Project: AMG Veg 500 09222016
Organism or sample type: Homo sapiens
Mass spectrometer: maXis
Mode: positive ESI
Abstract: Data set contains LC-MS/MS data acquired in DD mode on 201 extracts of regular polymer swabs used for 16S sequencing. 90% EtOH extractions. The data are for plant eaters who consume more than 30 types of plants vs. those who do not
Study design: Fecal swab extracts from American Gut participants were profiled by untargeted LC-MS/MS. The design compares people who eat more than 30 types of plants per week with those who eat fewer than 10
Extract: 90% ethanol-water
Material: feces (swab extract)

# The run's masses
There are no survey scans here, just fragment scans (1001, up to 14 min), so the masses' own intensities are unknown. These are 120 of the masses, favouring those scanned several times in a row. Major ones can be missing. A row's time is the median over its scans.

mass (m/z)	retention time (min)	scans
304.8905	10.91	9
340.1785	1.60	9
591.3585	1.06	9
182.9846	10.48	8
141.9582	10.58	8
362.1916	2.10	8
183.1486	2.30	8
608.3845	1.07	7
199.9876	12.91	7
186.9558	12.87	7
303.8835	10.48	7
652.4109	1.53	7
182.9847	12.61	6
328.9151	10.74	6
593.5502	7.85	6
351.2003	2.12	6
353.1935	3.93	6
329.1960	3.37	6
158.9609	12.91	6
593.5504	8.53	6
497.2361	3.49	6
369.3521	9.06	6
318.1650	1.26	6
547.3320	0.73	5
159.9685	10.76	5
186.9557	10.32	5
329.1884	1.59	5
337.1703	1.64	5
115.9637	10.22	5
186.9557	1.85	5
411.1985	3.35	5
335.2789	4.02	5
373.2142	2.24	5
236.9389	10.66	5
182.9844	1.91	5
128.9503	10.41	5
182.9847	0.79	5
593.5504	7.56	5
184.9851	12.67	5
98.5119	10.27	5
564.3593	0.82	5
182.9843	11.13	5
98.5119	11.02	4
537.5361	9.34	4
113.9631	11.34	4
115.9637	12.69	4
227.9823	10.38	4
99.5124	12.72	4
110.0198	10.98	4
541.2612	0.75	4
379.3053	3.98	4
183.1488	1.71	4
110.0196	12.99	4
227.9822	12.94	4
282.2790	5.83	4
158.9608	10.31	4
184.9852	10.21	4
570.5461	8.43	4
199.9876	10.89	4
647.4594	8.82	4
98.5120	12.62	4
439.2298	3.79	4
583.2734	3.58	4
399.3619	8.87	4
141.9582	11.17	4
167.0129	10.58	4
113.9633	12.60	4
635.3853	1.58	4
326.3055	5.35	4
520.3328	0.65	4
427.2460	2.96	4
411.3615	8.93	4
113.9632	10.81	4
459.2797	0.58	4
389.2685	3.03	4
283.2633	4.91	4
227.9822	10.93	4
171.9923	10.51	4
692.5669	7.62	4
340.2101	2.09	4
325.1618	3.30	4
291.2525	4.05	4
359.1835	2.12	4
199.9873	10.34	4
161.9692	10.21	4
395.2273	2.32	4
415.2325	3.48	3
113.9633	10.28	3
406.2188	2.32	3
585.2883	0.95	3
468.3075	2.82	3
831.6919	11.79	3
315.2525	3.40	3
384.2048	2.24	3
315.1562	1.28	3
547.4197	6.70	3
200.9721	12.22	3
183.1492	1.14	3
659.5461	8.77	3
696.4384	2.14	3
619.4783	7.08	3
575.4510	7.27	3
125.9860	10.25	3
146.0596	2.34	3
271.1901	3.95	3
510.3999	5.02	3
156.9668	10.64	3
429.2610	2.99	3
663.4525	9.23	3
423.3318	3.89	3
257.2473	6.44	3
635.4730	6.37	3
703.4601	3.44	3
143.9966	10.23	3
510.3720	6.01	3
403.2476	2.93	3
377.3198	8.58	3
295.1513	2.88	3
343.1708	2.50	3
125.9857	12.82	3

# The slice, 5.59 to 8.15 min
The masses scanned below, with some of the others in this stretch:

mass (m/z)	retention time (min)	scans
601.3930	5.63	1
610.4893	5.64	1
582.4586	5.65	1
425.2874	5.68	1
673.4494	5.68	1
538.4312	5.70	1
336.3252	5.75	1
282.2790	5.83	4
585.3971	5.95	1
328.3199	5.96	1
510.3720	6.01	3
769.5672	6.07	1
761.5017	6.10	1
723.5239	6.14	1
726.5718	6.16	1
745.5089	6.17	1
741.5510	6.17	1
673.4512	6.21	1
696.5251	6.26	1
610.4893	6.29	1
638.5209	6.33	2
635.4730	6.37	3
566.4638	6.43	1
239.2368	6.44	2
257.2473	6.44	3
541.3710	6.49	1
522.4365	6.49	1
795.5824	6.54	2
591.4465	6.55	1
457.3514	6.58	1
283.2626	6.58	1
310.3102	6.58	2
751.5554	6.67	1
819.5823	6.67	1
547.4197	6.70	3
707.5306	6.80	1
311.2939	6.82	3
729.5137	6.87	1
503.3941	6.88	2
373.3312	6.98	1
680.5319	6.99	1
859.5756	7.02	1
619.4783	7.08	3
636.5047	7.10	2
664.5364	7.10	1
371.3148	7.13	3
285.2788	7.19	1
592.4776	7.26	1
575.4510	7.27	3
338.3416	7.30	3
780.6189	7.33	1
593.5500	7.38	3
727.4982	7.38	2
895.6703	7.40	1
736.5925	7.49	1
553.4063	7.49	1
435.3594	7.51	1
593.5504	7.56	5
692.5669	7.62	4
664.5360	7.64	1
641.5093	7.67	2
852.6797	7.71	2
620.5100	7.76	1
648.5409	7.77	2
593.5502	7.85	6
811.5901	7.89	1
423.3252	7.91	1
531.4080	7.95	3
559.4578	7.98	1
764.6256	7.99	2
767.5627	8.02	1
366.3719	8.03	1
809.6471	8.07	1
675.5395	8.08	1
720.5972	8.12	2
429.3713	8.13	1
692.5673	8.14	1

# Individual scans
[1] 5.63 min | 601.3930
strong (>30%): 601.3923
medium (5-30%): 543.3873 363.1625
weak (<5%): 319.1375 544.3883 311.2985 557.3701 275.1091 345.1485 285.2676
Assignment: Likely CCCCCCCCCCCCCCCC(=O)OCCOCCOCCOCCOCCOCCOCC(=O)O or a close isomer (C30H58O10, [M+Na]+).

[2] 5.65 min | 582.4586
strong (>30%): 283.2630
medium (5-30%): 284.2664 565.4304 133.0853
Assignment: Assigned ions: 565.4304 C30H61O9+, 283.2630 C18H35O2+, 133.0853 C6H13O3+. Likely CCCCCCCCCCCCCCCC(=O)OCCOCCOCCOCCOCCOCCOCCO or a close isomer (C30H60O9, [M+NH4]+). Class: Fatty Acyls.

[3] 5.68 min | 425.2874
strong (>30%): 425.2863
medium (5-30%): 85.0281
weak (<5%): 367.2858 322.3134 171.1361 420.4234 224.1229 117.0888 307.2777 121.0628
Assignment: Fragments with one fitting formula: 85.0281 C4H5O2+. No confident formula. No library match.

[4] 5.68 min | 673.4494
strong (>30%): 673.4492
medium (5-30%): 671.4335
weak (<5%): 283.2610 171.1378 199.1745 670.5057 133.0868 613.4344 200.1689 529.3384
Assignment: Composition C34H66NaO11+; not identified further. A better scan would help confirm this.

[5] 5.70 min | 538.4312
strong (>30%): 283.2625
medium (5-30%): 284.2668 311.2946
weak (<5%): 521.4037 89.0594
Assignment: Likely CCCCCCCCCCCCCCCC(=O)OCCOCCOCCOCCOCCOCCO or a close isomer (C28H56O8, [M+NH4]+). Class: Fatty Acyls.

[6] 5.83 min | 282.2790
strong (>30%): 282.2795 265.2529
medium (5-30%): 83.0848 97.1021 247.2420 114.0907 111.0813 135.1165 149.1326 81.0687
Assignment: Neutral losses: NH3 to 265.2529, H2O + NH3 to 247.2420. Probably FA 18:1 amide, C18H35NO, as [M+H]+.

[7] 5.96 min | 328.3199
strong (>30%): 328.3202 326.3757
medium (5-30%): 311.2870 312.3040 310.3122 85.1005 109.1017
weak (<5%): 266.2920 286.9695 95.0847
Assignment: Fragments: 109.1017 C8H13+, 95.0847 C7H11+, 85.1005 C6H13+. Composition C20H42NO2+; not identified further.

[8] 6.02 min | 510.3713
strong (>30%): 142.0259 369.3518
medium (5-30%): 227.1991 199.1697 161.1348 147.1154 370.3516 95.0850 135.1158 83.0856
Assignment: Neutral losses: C2H8NO4P to 369.3518. Tentatively CC(C)CCCC(C)C1CCC2C3CC=C4CC(OP(=O)(O)OCCN)CCC4(C)C3CCC12C or a related isomer (C29H52NO4P, [M+H]+). Class: Steroids and steroid derivatives.

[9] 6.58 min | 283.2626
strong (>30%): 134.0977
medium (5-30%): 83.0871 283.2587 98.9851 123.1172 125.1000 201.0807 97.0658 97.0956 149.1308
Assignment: Composition C18H35O2+; not identified further. A better scan would help confirm this.

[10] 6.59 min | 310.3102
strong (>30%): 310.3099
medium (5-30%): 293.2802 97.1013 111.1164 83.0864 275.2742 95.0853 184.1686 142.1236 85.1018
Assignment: Fragments: 184.1686 C11H22NO+, 111.1164 C8H15+, 97.1013 C7H13+, 95.0853 C7H11+, 85.1018 C6H13+. Composition C20H40NO+; not identified further.

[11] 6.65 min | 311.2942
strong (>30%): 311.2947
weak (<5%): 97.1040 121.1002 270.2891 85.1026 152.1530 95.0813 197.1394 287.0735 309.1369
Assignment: C20H39O2+; most likely C20H38O2 as [M+H]+. No structure assigned.

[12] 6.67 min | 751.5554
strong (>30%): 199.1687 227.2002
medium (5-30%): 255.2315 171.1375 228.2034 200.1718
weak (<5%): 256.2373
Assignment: Fragments with one fitting formula: 171.1375 C10H19O2+. Tentative formulas, best first: C40H79O12+ 0.76. Top candidate: [M+H]+ of C40H78O12. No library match.

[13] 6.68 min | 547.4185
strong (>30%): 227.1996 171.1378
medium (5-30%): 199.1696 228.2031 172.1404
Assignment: Tentatively CCCCCCCCCCCC(=O)OCCOCCOCCOCCOCCOC(=O)CCCCCCC or a related isomer (C30H58O8, [M+H]+). Class: Glycerolipids.

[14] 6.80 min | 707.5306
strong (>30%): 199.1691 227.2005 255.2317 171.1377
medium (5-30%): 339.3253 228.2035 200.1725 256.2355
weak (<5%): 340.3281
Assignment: Fragments: 227.2005 C14H27O2+, 199.1691 C12H23O2+. Best ion formula, uncertain: C38H75O11+.
Possible structures for C38H74O11 [M+H]+ (probability): 14% CCCCCCCCCCCCCC(=O)OCCOCCOCCOCCOCCOCCOCCOCCOC(=O)CCCCCCC (in silico); 86% none of these

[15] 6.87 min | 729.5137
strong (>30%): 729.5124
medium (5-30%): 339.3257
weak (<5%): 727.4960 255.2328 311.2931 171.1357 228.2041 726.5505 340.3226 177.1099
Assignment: Best ion formula, uncertain: C38H74NaO11+. This ion alone may not settle the call.

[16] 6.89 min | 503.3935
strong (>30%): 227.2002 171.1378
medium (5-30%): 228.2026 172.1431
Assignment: Tentatively CCCCCCCCCCCC(=O)OCCOCCOCCOCCOC(=O)CCCCCCC or a related isomer (C28H54O7, [M+H]+).

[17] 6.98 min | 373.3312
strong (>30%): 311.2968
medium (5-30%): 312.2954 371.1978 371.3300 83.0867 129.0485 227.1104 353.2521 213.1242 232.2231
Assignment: Composition C22H45O4+; not identified further. A better scan would help confirm this.

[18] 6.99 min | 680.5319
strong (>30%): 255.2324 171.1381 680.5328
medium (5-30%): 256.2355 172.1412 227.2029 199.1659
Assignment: C36H74NO10+; most likely C36H70O10 as [M+NH4]+. No structure assigned.

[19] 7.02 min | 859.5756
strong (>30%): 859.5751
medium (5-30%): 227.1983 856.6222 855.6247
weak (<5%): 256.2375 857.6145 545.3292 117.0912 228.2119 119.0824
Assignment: Fragments with one fitting formula: 117.0912 C6H13O2+. No confident formula. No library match.

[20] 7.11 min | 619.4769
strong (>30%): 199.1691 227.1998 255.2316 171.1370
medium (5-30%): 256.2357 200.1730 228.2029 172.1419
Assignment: Best ion formula, uncertain: C34H67O9+. This ion alone may not settle the call.

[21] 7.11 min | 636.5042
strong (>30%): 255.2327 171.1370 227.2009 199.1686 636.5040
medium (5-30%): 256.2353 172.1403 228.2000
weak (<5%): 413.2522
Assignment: Composition C34H70NO9+; not identified further. A better scan would help confirm this.

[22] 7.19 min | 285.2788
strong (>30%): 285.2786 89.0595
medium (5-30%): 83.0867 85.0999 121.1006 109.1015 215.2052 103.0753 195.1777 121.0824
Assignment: Peaks explained: 121.1006 C9H13+, 109.1015 C8H13+, 103.0753 C5H11O2+. Tentatively ethyl hexadecanoate, CCCCCCCCCCCCCCCC(=O)OCC or a related isomer (C18H36O2, [M+H]+).

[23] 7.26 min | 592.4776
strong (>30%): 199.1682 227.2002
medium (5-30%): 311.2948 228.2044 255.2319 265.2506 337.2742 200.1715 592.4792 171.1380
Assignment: Best ion formula, uncertain: C32H66NO8+. This ion alone may not settle the call.

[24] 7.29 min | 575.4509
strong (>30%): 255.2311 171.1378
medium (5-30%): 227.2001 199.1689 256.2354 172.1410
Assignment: Best ion formula, uncertain: C32H63O8+.
Possible structures for C32H62O8 [M+H]+ (probability): 16% CCCCCCCCCCCCCC(=O)OCCOCCOCCOCCOCCOC(=O)CCCCCCC (in silico); 84% none of these

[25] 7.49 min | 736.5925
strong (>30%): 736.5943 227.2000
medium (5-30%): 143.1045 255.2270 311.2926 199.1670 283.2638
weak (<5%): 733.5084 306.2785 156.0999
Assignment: No confident formula. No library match.

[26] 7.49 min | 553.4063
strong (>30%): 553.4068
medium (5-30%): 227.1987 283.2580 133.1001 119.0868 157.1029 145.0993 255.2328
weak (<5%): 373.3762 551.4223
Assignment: No confident formula. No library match.

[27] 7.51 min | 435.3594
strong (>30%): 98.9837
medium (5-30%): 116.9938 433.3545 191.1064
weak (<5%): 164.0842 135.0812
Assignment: Tentatively Tris(2-ethylhexyl)phosphate, CCCCC(CC)COP(=O)(OCC(CC)CCCC)OCC(CC)CCCC or a related isomer (C24H51O4P, [M+H]+). Class: Organic phosphoric acids and derivatives. A better scan would help confirm this.
Possible structures for C24H51O4P [M+H]+ (probability): 29% Tris(2-ethylhexyl)phosphate, CCCCC(CC)COP(=O)(OCC(CC)CCCC)OCC(CC)CCCC; 5% didodecyl hydrogen phosphate, CCCCCCCCCCCCOP(=O)(O)OCCCCCCCCCCCC; 4% trioctyl phosphate, CCCCCCCCOP(=O)(OCCCCCCCC)OCCCCCCCC; 62% none of these

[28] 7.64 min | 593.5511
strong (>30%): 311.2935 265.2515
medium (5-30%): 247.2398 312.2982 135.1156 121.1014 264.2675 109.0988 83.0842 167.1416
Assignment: Best ion formula, uncertain: C38H73O4+. This spectrum alone may not be enough to confirm it.

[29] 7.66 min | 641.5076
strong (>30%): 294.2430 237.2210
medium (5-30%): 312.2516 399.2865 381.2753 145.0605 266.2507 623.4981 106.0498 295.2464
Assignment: Fragment formulas: 623.4981 C36H67N2O6+, 381.2753 C21H37N2O4+, 312.2516 C18H34NO3+, 294.2430 C18H32NO2+, 237.2210 C16H29O+, 145.0605 C5H9N2O3+. C36H69N2O7+; most likely C36H68N2O7 as [M+H]+. No structure assigned. Class: Carboxylic acids and derivatives.
Possible structures for C36H68N2O7 [M+H]+ (probability): 14% Topostin D (D640), CCCCCCCCCCCCCC(CC(=O)NCC(=O)NC(CO)C(=O)O)OC(=O)CCCCCCCCCCCC(C)C; 14% CC(C)CCCCCCCCCCCC(=O)OC(CCCCCCCCCCC(C)C)CC(=O)NCC(=O)NC(CO)C(=O)O; 4% NAGlySer 15:0/16:0, CCCCCCCCCCCCCCC(=O)OC(CCCCCCCC)CCCCCCC(=O)NCC(=O)NC(CO)C(=O)O; 68% none of these

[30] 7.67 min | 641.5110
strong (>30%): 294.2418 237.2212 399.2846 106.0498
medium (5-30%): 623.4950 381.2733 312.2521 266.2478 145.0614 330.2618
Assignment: Assigned ions: 399.2846 C21H39N2O5+, 294.2418 C18H32NO2+, 237.2212 C16H29O+, 106.0498 C3H8NO3+. C36H69N2O7+; most likely C36H68N2O7 as [M+H]+. No structure assigned. Class: Carboxylic acids and derivatives.
Possible structures for C36H68N2O7 [M+H]+ (probability): 14% Topostin D (D640), CCCCCCCCCCCCCC(CC(=O)NCC(=O)NC(CO)C(=O)O)OC(=O)CCCCCCCCCCCC(C)C; 14% CC(C)CCCCCCCCCCCC(=O)OC(CCCCCCCCCCC(C)C)CC(=O)NCC(=O)NC(CO)C(=O)O; 4% NAGlySer 15:0/16:0, CCCCCCCCCCCCCCC(=O)OC(CCCCCCCC)CCCCCCC(=O)NCC(=O)NC(CO)C(=O)O; 68% none of these

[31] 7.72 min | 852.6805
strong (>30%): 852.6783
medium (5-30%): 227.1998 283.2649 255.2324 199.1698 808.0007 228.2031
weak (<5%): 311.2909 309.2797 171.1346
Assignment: No confident formula. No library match.

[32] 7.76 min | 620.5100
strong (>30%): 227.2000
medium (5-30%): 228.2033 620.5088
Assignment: Tentatively CCCCCCCCCCCC(=O)OCCOCCOCCOCCOCCOC(=O)CCCCCCCCCCC or a related isomer (C34H66O8, [M+NH4]+). Class: Fatty Acyls.

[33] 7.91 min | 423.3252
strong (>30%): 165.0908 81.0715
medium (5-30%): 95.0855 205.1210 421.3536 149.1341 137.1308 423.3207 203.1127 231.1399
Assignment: C29H43O2+; most likely C29H42O2 as [M+H]+. No structure assigned.
Possible structures (probability): 14% CC(C)=CCCC(C)=CC=CC(C)=CCCC1(C)CCc2c(C)c(O)c(C)c(C)c2O1 as [M+H]+; 5% Vatiquinone, CC(C)=CCCC(C)=CCCC(C)=CCCC(C)(O)CCC1=C(C)C(=O)C(C)=C(C)C1=O as [M+H-H2O]+; 81% none of these

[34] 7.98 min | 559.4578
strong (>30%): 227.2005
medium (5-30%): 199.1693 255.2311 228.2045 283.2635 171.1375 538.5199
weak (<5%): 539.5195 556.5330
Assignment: Best ion formula, uncertain: C32H63O7+.
Possible structures for C32H62O7 [M+H]+ (probability): 43% CCCCCCCCCCCC(=O)OCCOCCOCCOCCOC(=O)CCCCCCCCCCC; 57% none of these

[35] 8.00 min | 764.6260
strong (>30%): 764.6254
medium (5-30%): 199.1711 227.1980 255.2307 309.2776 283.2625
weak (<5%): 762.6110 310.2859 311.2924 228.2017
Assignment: No confident formula. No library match.

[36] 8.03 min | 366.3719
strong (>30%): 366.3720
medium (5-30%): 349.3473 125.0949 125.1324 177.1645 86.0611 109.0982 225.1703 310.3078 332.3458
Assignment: Neutral losses: C4H8 to 310.3078. Best ion formula, uncertain: C24H48NO+.

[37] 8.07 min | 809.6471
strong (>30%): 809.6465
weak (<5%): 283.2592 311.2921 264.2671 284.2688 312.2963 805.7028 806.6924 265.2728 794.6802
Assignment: Best ion formula, uncertain: C46H90NaO9+. This ion alone may not settle the call.

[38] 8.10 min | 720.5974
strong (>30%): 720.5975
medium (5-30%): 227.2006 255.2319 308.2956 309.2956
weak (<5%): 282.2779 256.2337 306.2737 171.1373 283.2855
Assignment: Best ion formula, uncertain: C40H82NO9+.

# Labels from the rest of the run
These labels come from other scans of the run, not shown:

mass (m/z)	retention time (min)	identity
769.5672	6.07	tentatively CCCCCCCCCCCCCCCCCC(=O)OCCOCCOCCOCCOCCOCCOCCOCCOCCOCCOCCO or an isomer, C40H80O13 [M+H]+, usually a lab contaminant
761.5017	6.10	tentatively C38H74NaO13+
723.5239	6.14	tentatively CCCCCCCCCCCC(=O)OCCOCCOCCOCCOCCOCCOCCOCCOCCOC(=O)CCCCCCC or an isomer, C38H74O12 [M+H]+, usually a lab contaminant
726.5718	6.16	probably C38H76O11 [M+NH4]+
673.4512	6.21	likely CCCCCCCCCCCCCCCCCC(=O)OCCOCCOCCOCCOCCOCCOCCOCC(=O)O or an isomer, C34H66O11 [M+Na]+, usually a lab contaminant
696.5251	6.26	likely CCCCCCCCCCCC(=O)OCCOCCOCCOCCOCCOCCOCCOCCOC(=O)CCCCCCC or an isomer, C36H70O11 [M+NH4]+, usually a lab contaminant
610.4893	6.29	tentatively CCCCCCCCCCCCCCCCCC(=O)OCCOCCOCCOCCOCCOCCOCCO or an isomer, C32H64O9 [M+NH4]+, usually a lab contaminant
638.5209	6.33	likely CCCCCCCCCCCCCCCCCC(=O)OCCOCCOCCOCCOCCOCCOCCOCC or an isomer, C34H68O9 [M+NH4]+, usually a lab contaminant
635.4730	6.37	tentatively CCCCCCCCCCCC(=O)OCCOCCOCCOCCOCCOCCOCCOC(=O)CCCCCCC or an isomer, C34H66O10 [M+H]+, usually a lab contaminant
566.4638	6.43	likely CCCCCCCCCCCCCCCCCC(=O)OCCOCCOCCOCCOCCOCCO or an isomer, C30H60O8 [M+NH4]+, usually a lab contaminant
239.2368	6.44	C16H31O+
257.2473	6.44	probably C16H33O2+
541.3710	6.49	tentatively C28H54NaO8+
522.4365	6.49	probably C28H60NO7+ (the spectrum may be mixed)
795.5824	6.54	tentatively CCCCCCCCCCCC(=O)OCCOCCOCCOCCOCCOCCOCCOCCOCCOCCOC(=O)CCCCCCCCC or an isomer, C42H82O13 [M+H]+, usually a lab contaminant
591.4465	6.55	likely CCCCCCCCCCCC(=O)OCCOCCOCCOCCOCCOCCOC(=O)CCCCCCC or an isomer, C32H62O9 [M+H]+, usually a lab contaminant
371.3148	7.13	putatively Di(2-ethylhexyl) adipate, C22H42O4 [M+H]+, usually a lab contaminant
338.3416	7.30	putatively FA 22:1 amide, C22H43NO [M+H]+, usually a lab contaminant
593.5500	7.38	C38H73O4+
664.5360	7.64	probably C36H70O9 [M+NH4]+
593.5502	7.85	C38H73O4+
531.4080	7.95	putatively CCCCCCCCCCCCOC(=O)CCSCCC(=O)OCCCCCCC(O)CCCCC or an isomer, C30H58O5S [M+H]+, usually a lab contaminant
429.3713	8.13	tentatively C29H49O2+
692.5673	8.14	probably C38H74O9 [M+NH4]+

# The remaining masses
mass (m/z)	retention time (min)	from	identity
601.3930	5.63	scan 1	likely CCCCCCCCCCCCCCCC(=O)OCCOCCOCCOCCOCCOCCOCC(=O)O or an isomer, C30H58O10 [M+Na]+, usually a lab contaminant
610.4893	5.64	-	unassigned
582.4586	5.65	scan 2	likely CCCCCCCCCCCCCCCC(=O)OCCOCCOCCOCCOCCOCCOCCO or an isomer, C30H60O9 [M+NH4]+, usually a lab contaminant
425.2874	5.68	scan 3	unassigned
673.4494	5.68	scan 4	probably C34H66NaO11+
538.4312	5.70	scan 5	likely CCCCCCCCCCCCCCCC(=O)OCCOCCOCCOCCOCCOCCO or an isomer, C28H56O8 [M+NH4]+, usually a lab contaminant
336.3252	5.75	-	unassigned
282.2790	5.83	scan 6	likely FA 18:1 amide, C18H35NO [M+H]+, usually a lab contaminant
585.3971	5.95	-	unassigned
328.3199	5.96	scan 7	probably C20H42NO2+
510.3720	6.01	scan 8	tentatively CC(C)CCCC(C)C1CCC2C3CC=C4CC(OP(=O)(O)OCCN)CCC4(C)C3CCC12C or an isomer, C29H52NO4P [M+H]+
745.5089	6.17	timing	probably [M+Na]+ of the molecule that gives 723.5239 (C38H74O12), usually a lab contaminant
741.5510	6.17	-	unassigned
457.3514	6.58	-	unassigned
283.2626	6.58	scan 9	probably C18H35O2+
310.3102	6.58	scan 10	probably C20H40NO+
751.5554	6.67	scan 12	unassigned
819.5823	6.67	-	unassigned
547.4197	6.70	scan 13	tentatively CCCCCCCCCCCC(=O)OCCOCCOCCOCCOCCOC(=O)CCCCCCC or an isomer, C30H58O8 [M+H]+, usually a lab contaminant
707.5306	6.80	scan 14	tentatively C38H75O11+
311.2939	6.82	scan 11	probably C20H38O2 [M+H]+
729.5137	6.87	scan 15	tentatively C38H74NaO11+
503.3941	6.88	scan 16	tentatively CCCCCCCCCCCC(=O)OCCOCCOCCOCCOC(=O)CCCCCCC or an isomer, C28H54O7 [M+H]+, usually a lab contaminant
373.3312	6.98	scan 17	probably C22H45O4+
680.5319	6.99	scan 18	probably C36H70O10 [M+NH4]+
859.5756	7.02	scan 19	unassigned
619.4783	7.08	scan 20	tentatively C34H67O9+
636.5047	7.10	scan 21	probably C34H70NO9+
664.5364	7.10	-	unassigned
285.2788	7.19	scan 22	tentatively ethyl hexadecanoate or an isomer, C18H36O2 [M+H]+
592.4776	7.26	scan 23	tentatively C32H66NO8+
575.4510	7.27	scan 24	tentatively C32H63O8+
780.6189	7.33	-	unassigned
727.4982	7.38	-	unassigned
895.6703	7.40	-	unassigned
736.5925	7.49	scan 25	unassigned
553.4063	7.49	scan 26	unassigned
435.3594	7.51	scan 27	tentatively Tris(2-ethylhexyl)phosphate or an isomer, C24H51O4P [M+H]+, usually a lab contaminant
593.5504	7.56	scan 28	tentatively C38H73O4+
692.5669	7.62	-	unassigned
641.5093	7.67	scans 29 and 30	probably C36H68N2O7 [M+H]+
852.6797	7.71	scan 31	unassigned
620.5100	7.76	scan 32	tentatively CCCCCCCCCCCC(=O)OCCOCCOCCOCCOCCOC(=O)CCCCCCCCCCC or an isomer, C34H66O8 [M+NH4]+, usually a lab contaminant
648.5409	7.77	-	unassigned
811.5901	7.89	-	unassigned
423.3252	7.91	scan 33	probably C29H42O2 [M+H]+
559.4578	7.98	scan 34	tentatively C32H63O7+
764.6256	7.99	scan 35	unassigned
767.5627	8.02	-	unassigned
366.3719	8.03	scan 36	tentatively C24H48NO+
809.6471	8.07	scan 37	tentatively C46H90NaO9+
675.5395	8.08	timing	probably [M+H]+ of the molecule that gives 692.5673 (C38H74O9)
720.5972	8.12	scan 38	tentatively C40H82NO9+

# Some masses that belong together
- At 6.14 min, 2 masses probably come from one molecule, tentatively CCCCCCCCCCCC(=O)OCCOCCOCCOCCOCCOCCOCCOCCOCCOC(=O)CCCCCCC or an isomer (C38H74O12), usually a lab contaminant: 723.5239 [M+H]+ and 745.5089 [M+Na]+.
- At 8.14 min, 2 masses probably come from one molecule, C38H74O9: 692.5673 [M+NH4]+ and 675.5395 [M+H]+.